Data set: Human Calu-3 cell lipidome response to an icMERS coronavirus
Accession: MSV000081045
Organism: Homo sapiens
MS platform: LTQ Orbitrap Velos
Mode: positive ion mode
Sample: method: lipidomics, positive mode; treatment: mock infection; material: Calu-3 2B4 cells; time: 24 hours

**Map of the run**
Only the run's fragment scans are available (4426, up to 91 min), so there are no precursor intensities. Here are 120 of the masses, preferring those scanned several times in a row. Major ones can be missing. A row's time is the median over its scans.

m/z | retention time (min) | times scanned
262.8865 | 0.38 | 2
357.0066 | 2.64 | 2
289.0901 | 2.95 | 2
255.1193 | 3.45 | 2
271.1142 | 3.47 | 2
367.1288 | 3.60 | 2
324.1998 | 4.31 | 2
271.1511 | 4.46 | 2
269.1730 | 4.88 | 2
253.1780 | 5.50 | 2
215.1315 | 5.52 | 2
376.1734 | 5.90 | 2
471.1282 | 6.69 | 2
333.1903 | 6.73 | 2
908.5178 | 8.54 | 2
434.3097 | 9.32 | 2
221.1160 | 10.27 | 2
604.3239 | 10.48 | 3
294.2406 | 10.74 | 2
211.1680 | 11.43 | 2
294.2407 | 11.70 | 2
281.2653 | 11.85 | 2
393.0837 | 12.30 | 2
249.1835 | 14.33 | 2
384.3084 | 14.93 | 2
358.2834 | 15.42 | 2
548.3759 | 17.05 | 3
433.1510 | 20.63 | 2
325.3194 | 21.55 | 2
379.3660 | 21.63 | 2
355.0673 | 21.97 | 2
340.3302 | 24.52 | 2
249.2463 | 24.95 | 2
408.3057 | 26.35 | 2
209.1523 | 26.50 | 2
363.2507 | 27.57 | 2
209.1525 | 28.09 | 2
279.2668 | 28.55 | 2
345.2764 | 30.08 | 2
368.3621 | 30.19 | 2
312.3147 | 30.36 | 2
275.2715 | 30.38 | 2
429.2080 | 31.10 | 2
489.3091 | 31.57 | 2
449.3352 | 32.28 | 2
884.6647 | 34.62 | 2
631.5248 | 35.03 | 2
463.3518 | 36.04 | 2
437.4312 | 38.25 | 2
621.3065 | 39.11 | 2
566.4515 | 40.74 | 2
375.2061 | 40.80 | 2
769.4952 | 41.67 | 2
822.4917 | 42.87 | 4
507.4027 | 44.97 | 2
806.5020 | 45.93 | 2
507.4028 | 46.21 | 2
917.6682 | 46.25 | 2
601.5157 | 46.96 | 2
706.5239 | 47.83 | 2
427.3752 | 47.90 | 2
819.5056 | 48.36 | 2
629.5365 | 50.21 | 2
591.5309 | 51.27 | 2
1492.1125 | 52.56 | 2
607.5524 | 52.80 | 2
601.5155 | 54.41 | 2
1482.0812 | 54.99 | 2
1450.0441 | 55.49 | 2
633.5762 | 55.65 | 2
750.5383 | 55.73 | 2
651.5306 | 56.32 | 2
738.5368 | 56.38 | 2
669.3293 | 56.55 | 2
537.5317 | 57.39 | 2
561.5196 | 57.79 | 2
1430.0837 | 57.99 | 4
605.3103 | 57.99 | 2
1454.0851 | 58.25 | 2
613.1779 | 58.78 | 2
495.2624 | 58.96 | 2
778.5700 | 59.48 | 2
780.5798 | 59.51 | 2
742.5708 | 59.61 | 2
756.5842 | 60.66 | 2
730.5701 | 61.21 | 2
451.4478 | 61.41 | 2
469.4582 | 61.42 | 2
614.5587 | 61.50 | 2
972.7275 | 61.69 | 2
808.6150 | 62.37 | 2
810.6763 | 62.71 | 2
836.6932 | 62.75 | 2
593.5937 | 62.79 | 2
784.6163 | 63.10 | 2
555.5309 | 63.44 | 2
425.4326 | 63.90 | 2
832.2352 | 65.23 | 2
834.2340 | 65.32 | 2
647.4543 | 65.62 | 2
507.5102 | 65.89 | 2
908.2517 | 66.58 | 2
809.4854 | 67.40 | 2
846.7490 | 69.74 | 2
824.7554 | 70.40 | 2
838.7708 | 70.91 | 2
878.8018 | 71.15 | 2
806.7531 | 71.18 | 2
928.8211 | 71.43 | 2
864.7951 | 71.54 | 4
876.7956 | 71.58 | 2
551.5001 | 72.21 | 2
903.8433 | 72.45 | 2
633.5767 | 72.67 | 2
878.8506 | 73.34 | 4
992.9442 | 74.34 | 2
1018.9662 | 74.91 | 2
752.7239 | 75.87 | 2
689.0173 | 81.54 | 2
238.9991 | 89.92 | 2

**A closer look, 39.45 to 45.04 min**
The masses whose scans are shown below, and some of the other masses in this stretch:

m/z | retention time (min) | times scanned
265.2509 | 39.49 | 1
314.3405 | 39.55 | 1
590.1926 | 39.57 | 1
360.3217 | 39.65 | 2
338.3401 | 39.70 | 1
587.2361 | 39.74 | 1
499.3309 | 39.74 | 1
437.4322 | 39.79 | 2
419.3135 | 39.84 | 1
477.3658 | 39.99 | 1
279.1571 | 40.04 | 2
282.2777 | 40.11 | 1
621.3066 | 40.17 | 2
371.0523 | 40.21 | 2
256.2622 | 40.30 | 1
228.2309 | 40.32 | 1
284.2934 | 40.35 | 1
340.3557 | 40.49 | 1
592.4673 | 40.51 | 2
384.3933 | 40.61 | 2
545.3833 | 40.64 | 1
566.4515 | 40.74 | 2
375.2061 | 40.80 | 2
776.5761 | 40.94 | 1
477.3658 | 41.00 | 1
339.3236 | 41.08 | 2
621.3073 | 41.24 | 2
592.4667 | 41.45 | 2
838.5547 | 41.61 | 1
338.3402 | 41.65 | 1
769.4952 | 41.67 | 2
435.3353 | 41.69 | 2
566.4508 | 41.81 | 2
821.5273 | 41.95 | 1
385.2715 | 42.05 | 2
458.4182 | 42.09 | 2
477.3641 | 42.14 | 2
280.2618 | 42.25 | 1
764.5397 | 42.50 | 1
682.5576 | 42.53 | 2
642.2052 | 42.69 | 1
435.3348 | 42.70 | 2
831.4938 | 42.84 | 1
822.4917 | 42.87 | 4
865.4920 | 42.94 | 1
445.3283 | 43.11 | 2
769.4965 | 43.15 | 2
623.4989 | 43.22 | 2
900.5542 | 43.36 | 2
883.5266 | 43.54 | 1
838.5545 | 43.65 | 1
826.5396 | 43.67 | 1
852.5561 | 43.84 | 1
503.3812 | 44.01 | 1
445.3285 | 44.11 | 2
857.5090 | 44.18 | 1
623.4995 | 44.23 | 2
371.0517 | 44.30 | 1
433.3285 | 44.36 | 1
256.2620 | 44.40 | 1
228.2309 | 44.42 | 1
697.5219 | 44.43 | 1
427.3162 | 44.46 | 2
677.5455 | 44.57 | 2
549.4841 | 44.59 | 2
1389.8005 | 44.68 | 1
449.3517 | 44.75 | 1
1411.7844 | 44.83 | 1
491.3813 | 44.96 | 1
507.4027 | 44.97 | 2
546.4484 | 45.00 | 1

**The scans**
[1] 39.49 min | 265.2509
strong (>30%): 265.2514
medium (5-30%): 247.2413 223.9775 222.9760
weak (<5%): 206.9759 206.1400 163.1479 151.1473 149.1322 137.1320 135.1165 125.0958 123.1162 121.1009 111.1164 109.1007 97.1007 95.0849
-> The ion is C18H33O+. Estimated probability 1.00.
Assigned peaks:
265.2514 = C18H33O+ precursor
247.2413 = C18H31+ (H2O lost)
163.1479 = C12H19+ (C6H14O lost)
151.1473 = C11H19+ (C7H14O lost)
149.1322 = C11H17+ (C7H16O lost)
137.1320 = C10H17+ (C8H16O lost)
135.1165 = C10H15+ (C8H18O lost)
125.0958 = C8H13O+ (C10H20 lost)
123.1162 = C9H15+ (C9H18O lost)
121.1009 = C9H13+ (C9H20O lost)
111.1164 = C8H15+ (C10H18O lost)
109.1007 = C8H13+ (C10H20O lost)
97.1007 = C7H13+ (C11H20O lost)
95.0849 = C7H11+ (C11H22O lost)

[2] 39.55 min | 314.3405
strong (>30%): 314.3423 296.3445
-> Ion formula probably C20H44NO+. A better scan would help confirm this.

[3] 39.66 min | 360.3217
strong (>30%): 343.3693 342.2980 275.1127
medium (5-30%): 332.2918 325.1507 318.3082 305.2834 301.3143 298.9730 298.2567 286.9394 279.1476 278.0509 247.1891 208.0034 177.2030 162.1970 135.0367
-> The ion is C22H43NNaO+. This ion alone may not settle the call.

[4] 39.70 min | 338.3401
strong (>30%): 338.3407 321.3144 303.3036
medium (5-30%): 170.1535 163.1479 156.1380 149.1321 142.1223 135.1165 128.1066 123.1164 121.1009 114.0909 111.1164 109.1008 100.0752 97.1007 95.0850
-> FA 22:1 amide, C22H43NO, [M+H]+ (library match). The chain is known only by its carbons and double bonds.
Assigned peaks:
338.3407 = C22H44NO+ precursor
321.3144 = C22H41O+ (NH3 lost)
303.3036 = C22H39+ (H2O + NH3 lost)
170.1535 = C10H20NO+ (C12H24 lost)
163.1479 = C12H19+
156.1380 = C9H18NO+ (C13H26 lost)
149.1321 = C11H17+
142.1223 = C8H16NO+ (C14H28 lost)
135.1165 = C10H15+
128.1066 = C7H14NO+
123.1164 = C9H15+
121.1009 = C9H13+
114.0909 = C6H12NO+
111.1164 = C8H15+
109.1008 = C8H13+
97.1007 = C7H13+

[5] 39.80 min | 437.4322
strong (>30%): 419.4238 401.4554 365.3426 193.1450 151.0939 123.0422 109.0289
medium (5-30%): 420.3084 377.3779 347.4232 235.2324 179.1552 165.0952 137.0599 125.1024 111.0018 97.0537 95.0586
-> Ion formula probably C29H57O2+. Much of the strong signal is not assigned to this ion.

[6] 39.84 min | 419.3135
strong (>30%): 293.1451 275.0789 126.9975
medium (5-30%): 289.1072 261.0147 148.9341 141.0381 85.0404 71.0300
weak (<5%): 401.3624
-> Ion formula probably C26H43O4+. A better scan would help confirm this. Much of the strong signal is not assigned to this ion.

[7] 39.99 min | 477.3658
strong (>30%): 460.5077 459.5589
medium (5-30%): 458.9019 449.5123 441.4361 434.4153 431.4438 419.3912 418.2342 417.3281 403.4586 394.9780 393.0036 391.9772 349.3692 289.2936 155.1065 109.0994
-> Ion formula probably C28H49N2O4+. A better scan would help confirm this.

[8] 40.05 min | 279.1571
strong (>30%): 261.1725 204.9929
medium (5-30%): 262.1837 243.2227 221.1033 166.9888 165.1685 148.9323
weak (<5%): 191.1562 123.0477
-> The ion is C16H23O4+. A better scan would help confirm this. Much of the strong signal is not assigned to this ion.

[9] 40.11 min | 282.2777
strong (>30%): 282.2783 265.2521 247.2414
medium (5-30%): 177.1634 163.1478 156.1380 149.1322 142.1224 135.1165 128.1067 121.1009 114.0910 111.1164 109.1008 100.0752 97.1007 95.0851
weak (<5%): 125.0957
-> A weak lead: FA 18:1 amide, C18H35NO, [M+H]+. Estimated probability 0.61.
Assigned peaks:
282.2783 = C18H36NO+ precursor
265.2521 = C18H33O+ (NH3 lost)
247.2414 = C18H31+ (H2O + NH3 lost)
156.1380 = C9H18NO+ (C9H18 lost)
149.1322 = C11H17+
142.1224 = C8H16NO+ (C10H20 lost)
135.1165 = C10H15+
128.1067 = C7H14NO+ (C11H22 lost)
125.0957 = C8H13O+ (C10H23N lost)
121.1009 = C9H13+
114.0910 = C6H12NO+ (C12H24 lost)
111.1164 = C8H15+ (C10H21NO lost)
109.1008 = C8H13+ (C10H23NO lost)
100.0752 = C5H10NO+ (C13H26 lost)
97.1007 = C7H13+ (C11H23NO lost)
95.0851 = C7H11+ (C11H25NO lost)

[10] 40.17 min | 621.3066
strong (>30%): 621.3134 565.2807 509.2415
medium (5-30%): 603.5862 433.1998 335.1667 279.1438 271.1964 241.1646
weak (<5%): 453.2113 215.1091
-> Ion C33H51O7P2+, likely [M+H]+ of C33H50O7P2; structure open. A better scan would help confirm this. Estimated probability 0.89.
Assigned peaks:
621.3134 = C33H51O7P2+ precursor
565.2807 = C30H47O6P2+ (C3H4O lost)
Candidates for C33H50O7P2 [M+H]+, with the chance of each:
CC(C)(C)c1ccc(OP2OCC3(CO2)COP(=O)(Oc2ccc(C(C)(C)C)cc2C(C)(C)C)OC3)c(C(C)(C)C)c1: 0.29
CC(C)(C)c1ccc(OP2(=O)OCC3(CO2)COP(=O)(c2ccc(C(C)(C)C)cc2C(C)(C)C)OC3)c(C(C)(C)C)c1 (in silico): 0.03
none of these: 0.68

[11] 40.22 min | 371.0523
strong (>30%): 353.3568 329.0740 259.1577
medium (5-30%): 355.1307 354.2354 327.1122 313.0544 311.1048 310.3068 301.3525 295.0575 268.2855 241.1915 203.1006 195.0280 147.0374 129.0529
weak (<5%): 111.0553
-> Likely metal adduct ion. A better scan would help confirm this. Estimated probability 0.76.

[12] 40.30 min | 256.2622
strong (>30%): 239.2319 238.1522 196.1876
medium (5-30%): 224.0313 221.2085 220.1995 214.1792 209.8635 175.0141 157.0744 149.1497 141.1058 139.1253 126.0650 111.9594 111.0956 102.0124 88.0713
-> Ion formula probably C16H34NO+. Much of the strong signal is not assigned to this ion.

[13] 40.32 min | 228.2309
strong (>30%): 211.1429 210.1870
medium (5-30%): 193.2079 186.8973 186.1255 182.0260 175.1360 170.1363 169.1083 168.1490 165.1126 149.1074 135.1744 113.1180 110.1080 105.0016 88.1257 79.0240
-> Ion formula probably C14H30NO+. A better scan would help confirm this. Much of the strong signal is not assigned to this ion.

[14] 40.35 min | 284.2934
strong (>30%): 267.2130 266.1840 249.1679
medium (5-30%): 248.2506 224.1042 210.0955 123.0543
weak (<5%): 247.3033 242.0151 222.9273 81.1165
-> Ion formula probably C18H38NO+. Much of the strong signal is not assigned to this ion.

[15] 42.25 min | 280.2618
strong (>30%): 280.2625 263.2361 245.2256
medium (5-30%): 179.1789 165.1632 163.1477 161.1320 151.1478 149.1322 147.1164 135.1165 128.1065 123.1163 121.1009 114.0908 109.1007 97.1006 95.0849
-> A weak lead: FA 18:2 amide, C18H33NO, [M+H]+. Estimated probability 0.66.
Assigned peaks:
280.2625 = C18H34NO+ precursor
263.2361 = C18H31O+ (NH3 lost)
245.2256 = C18H29+ (H2O + NH3 lost)
179.1789 = C13H23+ (C5H11NO lost)
165.1632 = C12H21+ (C6H13NO lost)
163.1477 = C12H19+ (C6H15NO lost)
151.1478 = C11H19+ (C7H15NO lost)
149.1322 = C11H17+ (C7H17NO lost)
147.1164 = C11H15+
135.1165 = C10H15+ (C8H19NO lost)
128.1065 = C7H14NO+ (C11H20 lost)
123.1163 = C9H15+ (C9H19NO lost)
121.1009 = C9H13+ (C9H21NO lost)
114.0908 = C6H12NO+ (C12H22 lost)
109.1007 = C8H13+ (C10H21NO lost)
97.1006 = C7H13+ (C11H21NO lost)
95.0849 = C7H11+ (C11H23NO lost)

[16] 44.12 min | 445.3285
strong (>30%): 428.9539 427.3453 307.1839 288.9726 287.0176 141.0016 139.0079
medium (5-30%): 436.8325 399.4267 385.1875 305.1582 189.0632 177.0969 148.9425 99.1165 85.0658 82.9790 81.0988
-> Ion formula probably C28H45O4+. A better scan would help confirm this. Much of the strong signal is not assigned to this ion.

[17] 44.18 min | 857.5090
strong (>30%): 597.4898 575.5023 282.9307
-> The ion is C43H79NaO13P+. A better scan would help confirm this. Much of the strong signal is not assigned to this ion.

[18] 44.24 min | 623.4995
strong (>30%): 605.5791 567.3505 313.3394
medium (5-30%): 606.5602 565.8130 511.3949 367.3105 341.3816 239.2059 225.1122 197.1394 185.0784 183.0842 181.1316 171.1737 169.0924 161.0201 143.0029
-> The ion is C41H67O4+. A better scan would help confirm this. Much of the strong signal is not assigned to this ion.

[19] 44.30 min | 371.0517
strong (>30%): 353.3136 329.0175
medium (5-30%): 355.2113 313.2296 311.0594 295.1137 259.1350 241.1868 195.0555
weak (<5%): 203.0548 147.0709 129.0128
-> Likely metal adduct ion. A better scan would help confirm this. Estimated probability 0.76.

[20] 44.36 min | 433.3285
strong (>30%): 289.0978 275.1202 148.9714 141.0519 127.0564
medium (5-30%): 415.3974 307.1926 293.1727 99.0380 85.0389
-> Ion formula probably C27H45O4+. A better scan would help confirm this. Much of the strong signal is not assigned to this ion.

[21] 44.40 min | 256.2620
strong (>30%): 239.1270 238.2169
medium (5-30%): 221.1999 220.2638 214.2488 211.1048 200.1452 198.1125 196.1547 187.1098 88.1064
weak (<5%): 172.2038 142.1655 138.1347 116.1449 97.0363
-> Ion formula probably C16H34NO+. A better scan would help confirm this. Much of the strong signal is not assigned to this ion.

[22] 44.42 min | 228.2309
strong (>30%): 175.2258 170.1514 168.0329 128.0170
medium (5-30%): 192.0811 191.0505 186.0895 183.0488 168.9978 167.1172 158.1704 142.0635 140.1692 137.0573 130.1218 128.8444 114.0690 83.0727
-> Ion formula probably C14H30NO+. A better scan would help confirm this. Much of the strong signal is not assigned to this ion.

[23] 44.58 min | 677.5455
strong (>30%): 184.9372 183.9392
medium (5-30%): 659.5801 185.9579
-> Likely inorganic or metal-containing ion. A better scan would help confirm this. Estimated probability 0.78.

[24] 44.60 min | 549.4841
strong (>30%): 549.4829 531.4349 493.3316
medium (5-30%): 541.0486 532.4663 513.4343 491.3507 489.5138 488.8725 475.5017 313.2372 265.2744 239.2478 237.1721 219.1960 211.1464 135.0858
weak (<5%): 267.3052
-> The ion is C35H65O4+. A better scan would help confirm this. Much of the strong signal is not assigned to this ion.

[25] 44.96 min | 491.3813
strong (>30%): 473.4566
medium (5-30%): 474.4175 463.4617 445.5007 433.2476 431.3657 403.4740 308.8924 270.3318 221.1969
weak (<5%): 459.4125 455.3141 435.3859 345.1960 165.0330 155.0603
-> Ion formula probably C29H51N2O4+. A better scan would help confirm this. Much of the strong signal is not assigned to this ion.

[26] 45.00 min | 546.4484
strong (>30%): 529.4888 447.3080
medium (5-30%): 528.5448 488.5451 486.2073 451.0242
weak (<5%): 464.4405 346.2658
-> Ion formula probably C34H60NO4+. A better scan would help confirm this. Much of the strong signal is not assigned to this ion.

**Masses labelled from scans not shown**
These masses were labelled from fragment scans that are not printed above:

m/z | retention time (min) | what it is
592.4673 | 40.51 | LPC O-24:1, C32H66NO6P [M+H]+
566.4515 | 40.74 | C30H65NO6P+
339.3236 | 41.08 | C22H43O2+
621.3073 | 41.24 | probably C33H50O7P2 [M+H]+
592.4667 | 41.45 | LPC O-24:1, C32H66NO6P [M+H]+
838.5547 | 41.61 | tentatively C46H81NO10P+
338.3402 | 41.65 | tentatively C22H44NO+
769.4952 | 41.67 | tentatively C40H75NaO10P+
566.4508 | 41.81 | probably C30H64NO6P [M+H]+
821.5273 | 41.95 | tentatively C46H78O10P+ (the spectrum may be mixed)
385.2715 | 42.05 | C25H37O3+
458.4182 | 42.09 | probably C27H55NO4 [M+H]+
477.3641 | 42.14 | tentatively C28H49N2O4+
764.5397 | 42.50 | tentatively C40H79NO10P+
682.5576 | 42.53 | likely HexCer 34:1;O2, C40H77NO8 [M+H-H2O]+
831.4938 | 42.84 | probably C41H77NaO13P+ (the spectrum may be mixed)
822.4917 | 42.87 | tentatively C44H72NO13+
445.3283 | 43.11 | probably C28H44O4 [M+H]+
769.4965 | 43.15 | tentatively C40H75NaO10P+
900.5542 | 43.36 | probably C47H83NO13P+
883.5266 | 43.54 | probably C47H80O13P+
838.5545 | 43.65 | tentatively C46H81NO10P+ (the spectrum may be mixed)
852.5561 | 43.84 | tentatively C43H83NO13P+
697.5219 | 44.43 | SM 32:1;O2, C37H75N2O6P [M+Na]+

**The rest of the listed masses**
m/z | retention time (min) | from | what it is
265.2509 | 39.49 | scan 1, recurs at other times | C18H33O+ (perhaps background, or a peak's tail)
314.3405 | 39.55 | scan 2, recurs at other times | tentatively C20H44NO+ (perhaps background, or a peak's tail)
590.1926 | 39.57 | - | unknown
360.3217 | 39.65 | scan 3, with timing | probably [M+Na]+ of the molecule that gives 338.3401 (putatively FA 22:1 amide), usually a lab contaminant
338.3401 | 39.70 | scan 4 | putatively FA 22:1 amide, C22H43NO [M+H]+, usually a lab contaminant
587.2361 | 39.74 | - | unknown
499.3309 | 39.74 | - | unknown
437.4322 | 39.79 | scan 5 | tentatively C29H57O2+ (the spectrum may be mixed)
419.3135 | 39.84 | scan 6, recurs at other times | tentatively C26H43O4+ (the spectrum may be mixed) (perhaps background, or a peak's tail)
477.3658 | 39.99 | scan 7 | tentatively C28H49N2O4+
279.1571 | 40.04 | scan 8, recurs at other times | probably C16H23O4+ (the spectrum may be mixed) (perhaps background, or a peak's tail)
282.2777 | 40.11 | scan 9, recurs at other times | tentatively FA 18:1 amide, C18H35NO [M+H]+, usually a lab contaminant (perhaps background, or a peak's tail)
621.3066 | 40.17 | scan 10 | probably C33H50O7P2 [M+H]+
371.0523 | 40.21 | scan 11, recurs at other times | probably a metal adduct ion (perhaps background, or a peak's tail)
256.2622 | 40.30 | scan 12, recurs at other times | tentatively C16H34NO+ (the spectrum may be mixed) (perhaps background, or a peak's tail)
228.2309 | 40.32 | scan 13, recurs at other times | tentatively C14H30NO+ (the spectrum may be mixed) (perhaps background, or a peak's tail)
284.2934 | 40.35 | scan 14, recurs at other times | tentatively C18H38NO+ (the spectrum may be mixed) (perhaps background, or a peak's tail)
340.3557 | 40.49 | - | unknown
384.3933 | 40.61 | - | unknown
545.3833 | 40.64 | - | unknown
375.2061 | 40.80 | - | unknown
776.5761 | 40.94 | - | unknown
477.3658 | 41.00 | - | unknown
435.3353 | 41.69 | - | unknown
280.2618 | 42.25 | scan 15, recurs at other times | tentatively FA 18:2 amide, C18H33NO [M+H]+ (perhaps background, or a peak's tail)
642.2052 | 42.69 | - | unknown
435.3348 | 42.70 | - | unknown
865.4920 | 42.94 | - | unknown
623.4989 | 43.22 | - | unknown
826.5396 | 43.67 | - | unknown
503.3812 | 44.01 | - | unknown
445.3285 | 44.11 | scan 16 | tentatively C28H45O4+ (the spectrum may be mixed)
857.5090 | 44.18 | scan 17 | probably C43H79NaO13P+ (the spectrum may be mixed)
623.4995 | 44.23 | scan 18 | probably C41H67O4+ (the spectrum may be mixed)
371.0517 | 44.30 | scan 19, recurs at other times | probably a metal adduct ion (perhaps background, or a peak's tail)
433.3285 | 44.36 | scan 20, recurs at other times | tentatively C27H45O4+ (the spectrum may be mixed) (perhaps background, or a peak's tail)
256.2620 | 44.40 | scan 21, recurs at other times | tentatively C16H34NO+ (the spectrum may be mixed) (perhaps background, or a peak's tail)
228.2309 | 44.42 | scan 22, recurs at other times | tentatively C14H30NO+ (the spectrum may be mixed) (perhaps background, or a peak's tail)
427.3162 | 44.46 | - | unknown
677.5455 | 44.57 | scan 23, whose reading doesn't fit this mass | unknown
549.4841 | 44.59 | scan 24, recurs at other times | probably C35H65O4+ (the spectrum may be mixed) (perhaps background, or a peak's tail)
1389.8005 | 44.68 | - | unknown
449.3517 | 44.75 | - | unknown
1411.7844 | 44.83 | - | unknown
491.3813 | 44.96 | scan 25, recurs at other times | tentatively C29H51N2O4+ (the spectrum may be mixed) (perhaps background, or a peak's tail)
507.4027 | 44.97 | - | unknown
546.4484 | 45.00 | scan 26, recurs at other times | tentatively C34H60NO4+ (the spectrum may be mixed) (perhaps background, or a peak's tail)

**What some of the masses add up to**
- At 39.70 min, 2 masses probably come from one molecule, putatively FA 22:1 amide (C22H43NO), usually a lab contaminant: 338.3401 [M+H]+ and 360.3217 [M+Na]+.